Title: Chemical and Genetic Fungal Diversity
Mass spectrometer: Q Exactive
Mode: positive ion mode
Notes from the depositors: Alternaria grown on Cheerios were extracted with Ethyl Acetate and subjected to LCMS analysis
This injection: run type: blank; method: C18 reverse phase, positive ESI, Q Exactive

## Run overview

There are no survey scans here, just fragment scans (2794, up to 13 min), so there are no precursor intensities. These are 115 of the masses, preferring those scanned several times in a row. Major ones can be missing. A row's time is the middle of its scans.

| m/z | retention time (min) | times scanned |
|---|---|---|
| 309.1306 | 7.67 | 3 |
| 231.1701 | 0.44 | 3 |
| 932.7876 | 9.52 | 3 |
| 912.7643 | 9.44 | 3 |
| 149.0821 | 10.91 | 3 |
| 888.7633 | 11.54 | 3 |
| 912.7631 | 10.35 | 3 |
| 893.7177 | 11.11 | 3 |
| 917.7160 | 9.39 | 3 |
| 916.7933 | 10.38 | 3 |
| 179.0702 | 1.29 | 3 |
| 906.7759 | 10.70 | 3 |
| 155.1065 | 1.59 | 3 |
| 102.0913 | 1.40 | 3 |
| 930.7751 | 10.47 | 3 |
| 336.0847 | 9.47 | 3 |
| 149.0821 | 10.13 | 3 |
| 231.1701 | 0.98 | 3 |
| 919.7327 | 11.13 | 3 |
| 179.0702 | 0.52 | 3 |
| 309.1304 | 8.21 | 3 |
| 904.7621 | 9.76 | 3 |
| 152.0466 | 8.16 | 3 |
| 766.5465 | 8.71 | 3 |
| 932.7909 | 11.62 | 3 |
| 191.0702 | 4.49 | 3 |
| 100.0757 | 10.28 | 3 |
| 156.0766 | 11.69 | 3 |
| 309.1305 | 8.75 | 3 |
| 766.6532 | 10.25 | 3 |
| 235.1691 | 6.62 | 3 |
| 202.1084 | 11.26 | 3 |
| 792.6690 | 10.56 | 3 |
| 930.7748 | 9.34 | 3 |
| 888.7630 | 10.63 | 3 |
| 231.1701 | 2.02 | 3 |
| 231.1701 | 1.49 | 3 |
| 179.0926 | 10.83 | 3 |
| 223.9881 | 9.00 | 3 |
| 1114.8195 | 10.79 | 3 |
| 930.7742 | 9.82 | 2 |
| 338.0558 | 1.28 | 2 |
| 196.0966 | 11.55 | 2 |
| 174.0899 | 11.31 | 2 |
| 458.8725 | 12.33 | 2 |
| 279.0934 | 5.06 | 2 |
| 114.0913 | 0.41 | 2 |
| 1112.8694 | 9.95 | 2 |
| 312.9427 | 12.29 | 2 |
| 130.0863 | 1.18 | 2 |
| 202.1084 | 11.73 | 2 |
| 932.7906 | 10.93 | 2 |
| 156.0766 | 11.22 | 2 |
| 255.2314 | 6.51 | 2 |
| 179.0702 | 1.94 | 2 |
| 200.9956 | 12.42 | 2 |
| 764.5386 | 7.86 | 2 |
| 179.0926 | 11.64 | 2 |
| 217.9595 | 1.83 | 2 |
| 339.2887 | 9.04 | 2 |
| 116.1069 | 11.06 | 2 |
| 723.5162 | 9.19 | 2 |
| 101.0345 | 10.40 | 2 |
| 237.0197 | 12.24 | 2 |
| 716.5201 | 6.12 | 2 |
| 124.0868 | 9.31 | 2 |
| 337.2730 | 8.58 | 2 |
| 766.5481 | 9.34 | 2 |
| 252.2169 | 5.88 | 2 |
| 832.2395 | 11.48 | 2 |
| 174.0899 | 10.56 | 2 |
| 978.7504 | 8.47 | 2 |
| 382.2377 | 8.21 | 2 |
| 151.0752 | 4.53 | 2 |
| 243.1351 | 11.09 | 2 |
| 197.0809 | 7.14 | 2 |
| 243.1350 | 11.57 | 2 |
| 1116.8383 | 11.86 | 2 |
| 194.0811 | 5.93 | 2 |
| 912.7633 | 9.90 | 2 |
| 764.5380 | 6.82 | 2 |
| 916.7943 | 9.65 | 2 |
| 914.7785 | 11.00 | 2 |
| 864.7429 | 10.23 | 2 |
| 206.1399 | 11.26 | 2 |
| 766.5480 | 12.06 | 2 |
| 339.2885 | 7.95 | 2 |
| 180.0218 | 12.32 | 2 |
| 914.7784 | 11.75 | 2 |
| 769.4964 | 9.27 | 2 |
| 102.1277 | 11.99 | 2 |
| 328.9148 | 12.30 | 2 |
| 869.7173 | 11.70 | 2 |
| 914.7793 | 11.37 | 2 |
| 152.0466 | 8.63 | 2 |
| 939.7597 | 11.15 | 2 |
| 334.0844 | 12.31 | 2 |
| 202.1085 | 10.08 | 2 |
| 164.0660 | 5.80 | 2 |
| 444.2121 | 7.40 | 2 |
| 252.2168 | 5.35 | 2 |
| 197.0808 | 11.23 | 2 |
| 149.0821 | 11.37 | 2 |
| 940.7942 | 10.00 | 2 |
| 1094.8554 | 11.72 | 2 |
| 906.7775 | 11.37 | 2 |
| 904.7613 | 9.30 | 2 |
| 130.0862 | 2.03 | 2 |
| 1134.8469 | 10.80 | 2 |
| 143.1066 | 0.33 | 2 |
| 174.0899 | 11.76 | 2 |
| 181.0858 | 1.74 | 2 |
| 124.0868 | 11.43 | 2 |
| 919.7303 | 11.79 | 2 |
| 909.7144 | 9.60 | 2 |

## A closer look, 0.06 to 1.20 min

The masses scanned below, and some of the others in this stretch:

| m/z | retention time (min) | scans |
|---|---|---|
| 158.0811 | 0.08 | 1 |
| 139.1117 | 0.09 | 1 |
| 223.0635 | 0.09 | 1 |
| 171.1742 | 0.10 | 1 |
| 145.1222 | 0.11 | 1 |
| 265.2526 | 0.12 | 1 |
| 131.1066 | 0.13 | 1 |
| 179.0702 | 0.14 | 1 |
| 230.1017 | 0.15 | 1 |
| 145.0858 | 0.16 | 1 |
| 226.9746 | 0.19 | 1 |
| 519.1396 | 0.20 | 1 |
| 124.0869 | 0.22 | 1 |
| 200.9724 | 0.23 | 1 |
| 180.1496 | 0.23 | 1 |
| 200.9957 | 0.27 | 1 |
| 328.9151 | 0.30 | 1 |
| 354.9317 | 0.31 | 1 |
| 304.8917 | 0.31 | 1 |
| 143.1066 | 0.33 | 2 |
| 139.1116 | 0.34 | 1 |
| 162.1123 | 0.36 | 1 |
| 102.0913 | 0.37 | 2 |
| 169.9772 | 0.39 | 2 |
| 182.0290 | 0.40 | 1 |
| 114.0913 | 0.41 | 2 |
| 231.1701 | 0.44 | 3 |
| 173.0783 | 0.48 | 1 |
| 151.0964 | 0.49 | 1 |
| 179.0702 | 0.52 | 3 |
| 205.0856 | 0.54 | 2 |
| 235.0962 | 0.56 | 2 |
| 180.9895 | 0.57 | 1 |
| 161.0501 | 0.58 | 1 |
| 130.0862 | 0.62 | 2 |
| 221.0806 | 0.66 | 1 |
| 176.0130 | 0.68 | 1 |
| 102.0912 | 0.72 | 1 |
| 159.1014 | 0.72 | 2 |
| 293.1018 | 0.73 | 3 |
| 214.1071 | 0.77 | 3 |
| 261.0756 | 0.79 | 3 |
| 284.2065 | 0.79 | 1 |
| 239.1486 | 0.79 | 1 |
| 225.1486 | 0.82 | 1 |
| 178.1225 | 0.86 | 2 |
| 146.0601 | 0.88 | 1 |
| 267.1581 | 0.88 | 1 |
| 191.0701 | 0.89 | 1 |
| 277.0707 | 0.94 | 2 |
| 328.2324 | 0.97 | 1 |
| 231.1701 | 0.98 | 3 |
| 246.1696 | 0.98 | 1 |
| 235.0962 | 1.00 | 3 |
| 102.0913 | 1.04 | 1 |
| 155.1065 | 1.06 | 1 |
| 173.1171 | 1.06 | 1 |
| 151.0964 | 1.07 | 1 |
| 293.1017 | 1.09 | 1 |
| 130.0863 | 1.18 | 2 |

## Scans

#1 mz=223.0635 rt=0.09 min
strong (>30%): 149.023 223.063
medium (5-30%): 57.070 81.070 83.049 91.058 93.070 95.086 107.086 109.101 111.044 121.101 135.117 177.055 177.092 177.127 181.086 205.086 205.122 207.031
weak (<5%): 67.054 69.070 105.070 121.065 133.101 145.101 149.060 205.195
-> By mass alone: 121.065 C8H9O+, 107.086 C8H11+, 105.070 C8H9+, 95.086 C7H11+, 93.070 C7H9+, 83.049 C5H7O+, 81.070 C6H9+, 69.070 C5H9+, 67.054 C5H7+, 57.070 C4H9+.

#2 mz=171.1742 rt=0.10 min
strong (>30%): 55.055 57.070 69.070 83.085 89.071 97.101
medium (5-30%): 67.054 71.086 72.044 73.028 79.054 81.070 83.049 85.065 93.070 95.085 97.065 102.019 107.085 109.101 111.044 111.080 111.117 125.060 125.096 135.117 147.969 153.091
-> C11H23O+; most likely C11H22O as [M+H]+. No structure assigned.
Peak formulas, by exact mass: 55.055 C4H7+; 57.070 C4H9+; 67.054 C5H7+; 69.070 C5H9+; 71.086 C5H11+; 81.070 C6H9+; 83.085 C6H11+; 85.065 C5H9O+; 97.101 C7H13+; 109.101 C8H13+; 111.117 C8H15+

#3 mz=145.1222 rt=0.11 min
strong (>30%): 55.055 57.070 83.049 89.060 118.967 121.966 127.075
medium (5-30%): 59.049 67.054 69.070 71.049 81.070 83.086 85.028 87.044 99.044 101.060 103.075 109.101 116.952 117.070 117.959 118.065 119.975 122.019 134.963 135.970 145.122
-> The ion is C8H17O2+.

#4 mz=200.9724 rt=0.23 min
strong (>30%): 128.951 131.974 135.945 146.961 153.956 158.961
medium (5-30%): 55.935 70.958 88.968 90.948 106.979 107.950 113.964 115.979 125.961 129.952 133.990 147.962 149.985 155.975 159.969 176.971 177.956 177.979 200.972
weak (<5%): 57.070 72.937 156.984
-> Reads as iron adduct ion (FeC5H7NO4+).

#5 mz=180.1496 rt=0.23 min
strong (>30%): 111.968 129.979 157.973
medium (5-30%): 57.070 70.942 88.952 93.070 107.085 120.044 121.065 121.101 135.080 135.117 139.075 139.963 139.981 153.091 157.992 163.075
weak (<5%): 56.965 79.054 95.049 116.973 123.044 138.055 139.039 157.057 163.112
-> By mass alone: 135.117 C10H15+, 121.101 C9H13+, 107.085 C8H11+, 93.070 C7H9+, 57.070 C4H9+.

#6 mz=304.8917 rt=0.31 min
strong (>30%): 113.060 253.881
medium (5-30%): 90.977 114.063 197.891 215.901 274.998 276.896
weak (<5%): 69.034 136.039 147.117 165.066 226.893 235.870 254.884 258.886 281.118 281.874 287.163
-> Likely inorganic or metal-containing ion.

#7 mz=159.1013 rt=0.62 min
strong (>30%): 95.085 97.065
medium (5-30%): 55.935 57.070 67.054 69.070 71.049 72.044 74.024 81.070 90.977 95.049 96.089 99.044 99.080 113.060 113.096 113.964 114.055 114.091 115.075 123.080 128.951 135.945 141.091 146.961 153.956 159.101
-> C8H15O3+; most likely C8H14O3 as [M+H]+. No structure assigned. A better scan would help confirm this.
Peak formulas, by exact mass: 57.070 C4H9+; 67.054 C5H7+; 69.070 C5H9+; 71.049 C4H7O+; 81.070 C6H9+; 95.049 C6H7O+; 95.085 C7H11+; 97.065 C6H9O+; 99.044 C5H7O2+; 99.080 C6H11O+; 113.060 C6H9O2+; 113.096 C7H13O+; 115.075 C6H11O2+; 123.080 C8H11O+; 141.091 C8H13O2+; 159.101 C8H15O3+ (precursor)

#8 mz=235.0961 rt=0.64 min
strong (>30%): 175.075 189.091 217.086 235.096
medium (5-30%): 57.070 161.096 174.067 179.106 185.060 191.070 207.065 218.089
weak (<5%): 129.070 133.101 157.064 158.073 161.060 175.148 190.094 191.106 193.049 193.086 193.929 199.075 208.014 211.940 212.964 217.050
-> C13H15O4+; most likely C13H14O4 as [M+H]+. No structure assigned.
Peak formulas, by exact mass: 57.070 C4H9+; 129.070 C10H9+; 161.096 C11H13O+; 174.067 C11H10O2+•; 175.075 C11H11O2+; 179.106 C11H15O2+; 185.060 C12H9O2+; 189.091 C12H13O2+; 191.070 C11H11O3+; 207.065 C11H11O4+; 217.086 C13H13O3+; 235.096 C13H15O4+ (precursor)

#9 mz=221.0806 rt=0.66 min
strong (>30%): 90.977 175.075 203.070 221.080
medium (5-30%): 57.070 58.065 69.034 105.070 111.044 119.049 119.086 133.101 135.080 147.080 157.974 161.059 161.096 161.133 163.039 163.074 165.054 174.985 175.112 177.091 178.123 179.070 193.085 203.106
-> The ion is C12H13O4+.
Peak formulas, by exact mass: 57.070 C4H9+; 69.034 C4H5O+; 105.070 C8H9+; 111.044 C6H7O2+; 119.049 C8H7O+; 119.086 C9H11+; 133.101 C10H13+; 135.080 C9H11O+; 147.080 C10H11O+; 161.059 C10H9O2+; 163.039 C9H7O3+; 163.074 C10H11O2+; 165.054 C9H9O3+; 175.075 C11H11O2+; 177.091 C11H13O2+; 179.070 C10H11O3+; 193.085 C11H13O3+; 203.070 C12H11O3+; 221.080 C12H13O4+ (precursor)

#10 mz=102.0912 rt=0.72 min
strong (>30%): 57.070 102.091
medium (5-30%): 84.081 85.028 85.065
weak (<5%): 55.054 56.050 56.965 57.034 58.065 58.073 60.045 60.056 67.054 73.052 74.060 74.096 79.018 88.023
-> The ion is C5H12NO+.
Peak formulas, by exact mass: 57.034 C3H5O+; 57.070 C4H9+; 58.065 C3H8N+; 60.045 C2H6NO+; 67.054 C5H7+; 74.060 C3H8NO+; 84.081 C5H10N+; 85.065 C5H9O+; 102.091 C5H12NO+ (precursor)

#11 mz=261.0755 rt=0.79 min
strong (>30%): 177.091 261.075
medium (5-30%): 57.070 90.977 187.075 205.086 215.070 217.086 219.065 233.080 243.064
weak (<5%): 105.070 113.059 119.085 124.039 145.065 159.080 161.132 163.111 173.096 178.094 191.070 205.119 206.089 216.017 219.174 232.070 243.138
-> The ion is C14H13O5+.
Peak formulas, by exact mass: 113.059 C6H9O2+; 177.091 C11H13O2+; 187.075 C12H11O2+; 191.070 C11H11O3+; 205.086 C12H13O3+; 215.070 C13H11O3+; 217.086 C13H13O3+; 219.065 C12H11O4+; 233.080 C13H13O4+; 243.064 C14H11O4+; 261.075 C14H13O5+ (precursor)

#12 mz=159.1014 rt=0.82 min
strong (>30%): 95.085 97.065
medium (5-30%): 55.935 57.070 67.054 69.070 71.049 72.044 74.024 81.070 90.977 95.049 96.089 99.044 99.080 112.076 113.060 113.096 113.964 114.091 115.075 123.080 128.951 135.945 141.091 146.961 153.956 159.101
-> Ion formula probably C8H15O3+. This ion alone may not settle the call.
Peak formulas, by exact mass: 57.070 C4H9+; 67.054 C5H7+; 69.070 C5H9+; 71.049 C4H7O+; 81.070 C6H9+; 95.049 C6H7O+; 95.085 C7H11+; 97.065 C6H9O+; 99.044 C5H7O2+; 99.080 C6H11O+; 113.060 C6H9O2+; 113.096 C7H13O+; 115.075 C6H11O2+; 123.080 C8H11O+; 141.091 C8H13O2+; 159.101 C8H15O3+ (precursor)

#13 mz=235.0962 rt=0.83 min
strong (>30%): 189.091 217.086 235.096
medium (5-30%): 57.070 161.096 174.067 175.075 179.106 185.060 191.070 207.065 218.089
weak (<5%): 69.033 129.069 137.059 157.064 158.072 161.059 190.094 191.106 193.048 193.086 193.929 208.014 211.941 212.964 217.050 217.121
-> C13H15O4+; most likely C13H14O4 as [M+H]+. No structure assigned.
Peak formulas, by exact mass: 57.070 C4H9+; 161.096 C11H13O+; 174.067 C11H10O2+•; 175.075 C11H11O2+; 179.106 C11H15O2+; 185.060 C12H9O2+; 189.091 C12H13O2+; 191.070 C11H11O3+; 191.106 C12H15O2+; 193.086 C11H13O3+; 207.065 C11H11O4+; 217.086 C13H13O3+; 235.096 C13H15O4+ (precursor)

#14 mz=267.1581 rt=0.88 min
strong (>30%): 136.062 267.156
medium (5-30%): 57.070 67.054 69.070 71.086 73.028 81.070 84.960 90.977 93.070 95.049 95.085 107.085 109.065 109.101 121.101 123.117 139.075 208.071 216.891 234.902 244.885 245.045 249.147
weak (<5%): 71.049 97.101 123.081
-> Losses from the precursor: H2O to 249.147, C6H10O4 to 121.101. By mass alone: 123.117 C9H15+, 121.101 C9H13+, 109.101 C8H13+, 109.065 C7H9O+, 107.085 C8H11+, 97.101 C7H13+, 95.085 C7H11+, 95.049 C6H7O+, 93.070 C7H9+, 81.070 C6H9+, 73.028 C3H5O2+, 71.086 C5H11+, 71.049 C4H7O+, 69.070 C5H9+, 67.054 C5H7+, 57.070 C4H9+.

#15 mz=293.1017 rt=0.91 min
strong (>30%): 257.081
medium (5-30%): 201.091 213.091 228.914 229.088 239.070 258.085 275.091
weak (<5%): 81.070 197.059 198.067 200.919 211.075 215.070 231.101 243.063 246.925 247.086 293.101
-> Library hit: Altenuene; C15H16O6; [M+H]+; COc1cc(O)c2c(c1)C1=CC(O)C(O)CC1(C)OC2=O. Regioisomers cannot be ruled out by MS2. Compound class: Organoheterocyclic compounds / Benzopyrans.
Peak formulas, by exact mass: 201.091 C13H13O2+; 211.075 C14H11O2+; 213.091 C14H13O2+; 231.101 C14H15O3+; 239.070 C15H11O3+; 257.081 C15H13O4+; 275.091 C15H15O5+; 293.101 C15H17O6+ (precursor)

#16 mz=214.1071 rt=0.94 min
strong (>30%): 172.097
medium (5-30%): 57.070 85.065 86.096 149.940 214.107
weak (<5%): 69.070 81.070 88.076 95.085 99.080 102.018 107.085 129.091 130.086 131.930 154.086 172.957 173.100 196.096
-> The ion is C10H16NO4+.
Peak formulas, by exact mass: 57.070 C4H9+; 81.070 C6H9+; 85.065 C5H9O+; 86.096 C5H12N+; 172.097 C8H14NO3+; 214.107 C10H16NO4+ (precursor)

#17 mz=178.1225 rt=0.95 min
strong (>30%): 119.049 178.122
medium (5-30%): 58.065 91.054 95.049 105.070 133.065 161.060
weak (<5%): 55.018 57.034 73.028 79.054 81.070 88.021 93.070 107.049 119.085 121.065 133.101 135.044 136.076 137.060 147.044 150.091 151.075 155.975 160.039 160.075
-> The ion is C11H16NO+.
Peak formulas, by exact mass: 55.018 C3H3O+; 57.034 C3H5O+; 58.065 C3H8N+; 79.054 C6H7+; 81.070 C6H9+; 91.054 C7H7+; 93.070 C7H9+; 95.049 C6H7O+; 105.070 C8H9+; 107.049 C7H7O+; 119.049 C8H7O+; 119.085 C9H11+; 121.065 C8H9O+; 133.065 C9H9O+; 133.101 C10H13+; 136.076 C8H10NO+; 150.091 C9H12NO+; 178.122 C11H16NO+ (precursor)
Possible structures for C11H16NO [M]+ (probability): (2-formylphenyl)methyl-trimethylazanium, C[N+](C)(C)Cc1ccccc1C=O 0.25; trimethyl(phenacyl)azanium, C[N+](C)(C)CC(=O)c1ccccc1 0.04; (3-formylphenyl)methyl-trimethylazanium, C[N+](C)(C)Cc1cccc(C=O)c1 0.03; not listed 0.68

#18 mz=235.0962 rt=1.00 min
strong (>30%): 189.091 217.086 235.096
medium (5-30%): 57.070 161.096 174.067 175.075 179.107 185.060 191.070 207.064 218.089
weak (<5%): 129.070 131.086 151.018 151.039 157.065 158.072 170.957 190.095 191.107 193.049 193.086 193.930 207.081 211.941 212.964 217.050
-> C13H15O4+; most likely C13H14O4 as [M+H]+. No structure assigned.
Peak formulas, by exact mass: 57.070 C4H9+; 161.096 C11H13O+; 175.075 C11H11O2+; 179.107 C11H15O2+; 185.060 C12H9O2+; 189.091 C12H13O2+; 191.070 C11H11O3+; 193.086 C11H13O3+; 207.064 C11H11O4+; 217.086 C13H13O3+; 235.096 C13H15O4+ (precursor)

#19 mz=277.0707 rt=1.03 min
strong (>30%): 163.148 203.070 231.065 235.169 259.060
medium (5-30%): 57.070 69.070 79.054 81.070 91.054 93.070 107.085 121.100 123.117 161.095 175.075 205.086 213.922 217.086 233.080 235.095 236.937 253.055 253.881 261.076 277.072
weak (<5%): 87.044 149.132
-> C14H13O6+; most likely C14H12O6 as [M+H]+. No structure assigned.
Peak formulas, by exact mass: 79.054 C6H7+; 81.070 C6H9+; 87.044 C4H7O2+; 91.054 C7H7+; 93.070 C7H9+; 161.095 C11H13O+; 175.075 C11H11O2+; 203.070 C12H11O3+; 205.086 C12H13O3+; 231.065 C13H11O4+; 233.080 C13H13O4+; 259.060 C14H11O5+; 277.072 C14H13O6+ (precursor)

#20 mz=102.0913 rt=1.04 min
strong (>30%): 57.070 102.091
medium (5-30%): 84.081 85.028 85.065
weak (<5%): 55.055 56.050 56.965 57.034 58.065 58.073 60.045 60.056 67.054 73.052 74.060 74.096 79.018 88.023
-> The ion is C5H12NO+.
Peak formulas, by exact mass: 57.034 C3H5O+; 57.070 C4H9+; 58.065 C3H8N+; 60.045 C2H6NO+; 67.054 C5H7+; 74.060 C3H8NO+; 84.081 C5H10N+; 85.065 C5H9O+; 102.091 C5H12NO+ (precursor)

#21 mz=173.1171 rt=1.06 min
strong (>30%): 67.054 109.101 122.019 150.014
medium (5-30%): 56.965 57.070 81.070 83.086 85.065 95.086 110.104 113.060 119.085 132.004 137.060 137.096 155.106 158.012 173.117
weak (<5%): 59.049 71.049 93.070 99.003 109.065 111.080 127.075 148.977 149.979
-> C9H17O3+; most likely C9H16O3 as [M+H]+. No structure assigned.
Peak formulas, by exact mass: 57.070 C4H9+; 59.049 C3H7O+; 67.054 C5H7+; 71.049 C4H7O+; 81.070 C6H9+; 83.086 C6H11+; 85.065 C5H9O+; 93.070 C7H9+; 95.086 C7H11+; 109.065 C7H9O+; 109.101 C8H13+; 111.080 C7H11O+; 113.060 C6H9O2+; 119.085 C9H11+; 127.075 C7H11O2+; 137.096 C9H13O+; 155.106 C9H15O2+; 173.117 C9H17O3+ (precursor)
Possible structures for C9H16O3 [M+H]+ (probability): FA 9:1+1O, O=CCCCCCCCC(=O)O 0.11; not listed 0.89

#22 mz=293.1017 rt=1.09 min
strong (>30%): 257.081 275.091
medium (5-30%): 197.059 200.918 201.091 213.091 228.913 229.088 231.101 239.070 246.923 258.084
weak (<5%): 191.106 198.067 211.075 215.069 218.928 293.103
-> Formula C15H16O6, ion [M+H]+. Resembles Altenuene (COc1cc(O)c2c(c1)C1=CC(O)C(O)CC1(C)OC2=O) but not peak for peak; possibly an isomer. Belongs to Benzopyrans.
Peak formulas, by exact mass: 191.106 C12H15O2+; 197.059 C13H9O2+; 201.091 C13H13O2+; 211.075 C14H11O2+; 213.091 C14H13O2+; 215.069 C13H11O3+; 231.101 C14H15O3+; 239.070 C15H11O3+; 257.081 C15H13O4+; 275.091 C15H15O5+; 293.103 C15H17O6+ (precursor)

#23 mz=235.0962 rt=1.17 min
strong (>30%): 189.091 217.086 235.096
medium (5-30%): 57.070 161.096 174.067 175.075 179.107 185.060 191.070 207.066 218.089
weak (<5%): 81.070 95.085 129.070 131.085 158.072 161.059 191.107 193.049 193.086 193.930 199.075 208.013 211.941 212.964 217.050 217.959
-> C13H15O4+; most likely C13H14O4 as [M+H]+. No structure assigned.
Peak formulas, by exact mass: 57.070 C4H9+; 161.096 C11H13O+; 175.075 C11H11O2+; 179.107 C11H15O2+; 185.060 C12H9O2+; 189.091 C12H13O2+; 191.070 C11H11O3+; 191.107 C12H15O2+; 207.066 C11H11O4+; 217.086 C13H13O3+; 235.096 C13H15O4+ (precursor)

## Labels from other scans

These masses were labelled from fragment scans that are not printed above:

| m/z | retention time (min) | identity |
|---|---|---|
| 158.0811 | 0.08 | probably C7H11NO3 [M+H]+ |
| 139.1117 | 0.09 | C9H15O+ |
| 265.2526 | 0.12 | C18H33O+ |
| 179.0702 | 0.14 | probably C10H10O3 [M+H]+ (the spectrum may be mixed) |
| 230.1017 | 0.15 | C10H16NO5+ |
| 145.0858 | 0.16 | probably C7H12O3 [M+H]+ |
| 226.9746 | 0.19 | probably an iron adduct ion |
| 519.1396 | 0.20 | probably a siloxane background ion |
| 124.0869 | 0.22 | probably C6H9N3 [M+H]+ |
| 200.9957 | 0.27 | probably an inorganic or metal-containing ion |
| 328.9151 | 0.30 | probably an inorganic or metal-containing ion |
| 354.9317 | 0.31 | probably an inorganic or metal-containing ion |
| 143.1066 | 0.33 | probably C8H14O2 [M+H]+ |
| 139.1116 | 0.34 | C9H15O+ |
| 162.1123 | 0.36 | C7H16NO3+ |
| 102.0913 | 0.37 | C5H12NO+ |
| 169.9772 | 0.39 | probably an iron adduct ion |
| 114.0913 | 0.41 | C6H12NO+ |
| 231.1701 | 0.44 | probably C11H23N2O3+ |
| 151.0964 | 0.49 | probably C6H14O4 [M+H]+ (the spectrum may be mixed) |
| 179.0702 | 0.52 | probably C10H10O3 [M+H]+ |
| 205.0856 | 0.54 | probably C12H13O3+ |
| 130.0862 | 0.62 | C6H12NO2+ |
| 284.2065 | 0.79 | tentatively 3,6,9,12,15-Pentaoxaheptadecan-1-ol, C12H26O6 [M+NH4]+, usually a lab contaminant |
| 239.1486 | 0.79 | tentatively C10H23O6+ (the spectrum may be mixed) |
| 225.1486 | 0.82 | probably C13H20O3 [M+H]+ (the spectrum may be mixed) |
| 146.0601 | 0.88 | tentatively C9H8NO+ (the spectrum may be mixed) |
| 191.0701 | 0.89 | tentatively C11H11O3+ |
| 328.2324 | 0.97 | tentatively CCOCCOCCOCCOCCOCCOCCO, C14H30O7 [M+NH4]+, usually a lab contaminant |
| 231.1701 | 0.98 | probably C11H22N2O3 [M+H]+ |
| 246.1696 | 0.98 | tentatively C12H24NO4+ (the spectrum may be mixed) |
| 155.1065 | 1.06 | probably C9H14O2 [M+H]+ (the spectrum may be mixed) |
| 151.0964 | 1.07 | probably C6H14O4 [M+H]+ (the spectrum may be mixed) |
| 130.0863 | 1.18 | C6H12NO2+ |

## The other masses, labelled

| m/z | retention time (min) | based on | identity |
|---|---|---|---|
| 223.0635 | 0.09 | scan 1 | unknown |
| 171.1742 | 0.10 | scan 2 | probably C11H22O [M+H]+ |
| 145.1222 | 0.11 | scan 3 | probably C8H17O2+ |
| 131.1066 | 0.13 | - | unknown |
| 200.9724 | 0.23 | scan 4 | probably an iron adduct ion |
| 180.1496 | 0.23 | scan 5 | unknown |
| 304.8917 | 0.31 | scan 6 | probably an inorganic or metal-containing ion |
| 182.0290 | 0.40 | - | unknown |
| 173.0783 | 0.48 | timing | probably [M+Na]+ of the molecule that gives 151.0964 (C6H14O4) |
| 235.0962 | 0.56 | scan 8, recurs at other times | probably C13H14O4 [M+H]+ (perhaps background, or a peak's tail) |
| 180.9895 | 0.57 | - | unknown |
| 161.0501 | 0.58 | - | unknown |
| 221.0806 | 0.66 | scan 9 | C12H13O4+ |
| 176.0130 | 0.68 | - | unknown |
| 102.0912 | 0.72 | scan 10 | C5H12NO+ |
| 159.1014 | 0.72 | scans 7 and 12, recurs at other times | probably C8H14O3 [M+H]+ (perhaps background, or a peak's tail) |
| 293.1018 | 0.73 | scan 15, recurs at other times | putatively Altenuene, C15H16O6 [M+H]+ (perhaps background, or a peak's tail) |
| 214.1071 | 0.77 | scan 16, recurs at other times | C10H16NO4+ (perhaps background, or a peak's tail) |
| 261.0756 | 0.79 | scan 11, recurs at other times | C14H13O5+ (perhaps background, or a peak's tail) |
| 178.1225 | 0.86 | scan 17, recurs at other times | C11H16NO+ (perhaps background, or a peak's tail) |
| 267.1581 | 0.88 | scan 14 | unknown |
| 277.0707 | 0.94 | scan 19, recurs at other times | probably C14H12O6 [M+H]+ (perhaps background, or a peak's tail) |
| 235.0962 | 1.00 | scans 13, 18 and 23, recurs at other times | probably C13H14O4 [M+H]+ (perhaps background, or a peak's tail) |
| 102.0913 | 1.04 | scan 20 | C5H12NO+ |
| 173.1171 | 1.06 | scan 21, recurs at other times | probably C9H16O3 [M+H]+ (perhaps background, or a peak's tail) |
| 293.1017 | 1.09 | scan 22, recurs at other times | tentatively Altenuene or an isomer, C15H16O6 [M+H]+ (perhaps background, or a peak's tail) |

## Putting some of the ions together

- At 0.49 min, 2 masses probably come from one molecule, C6H14O4: 151.0964 [M+H]+ and 173.0783 [M+Na]+.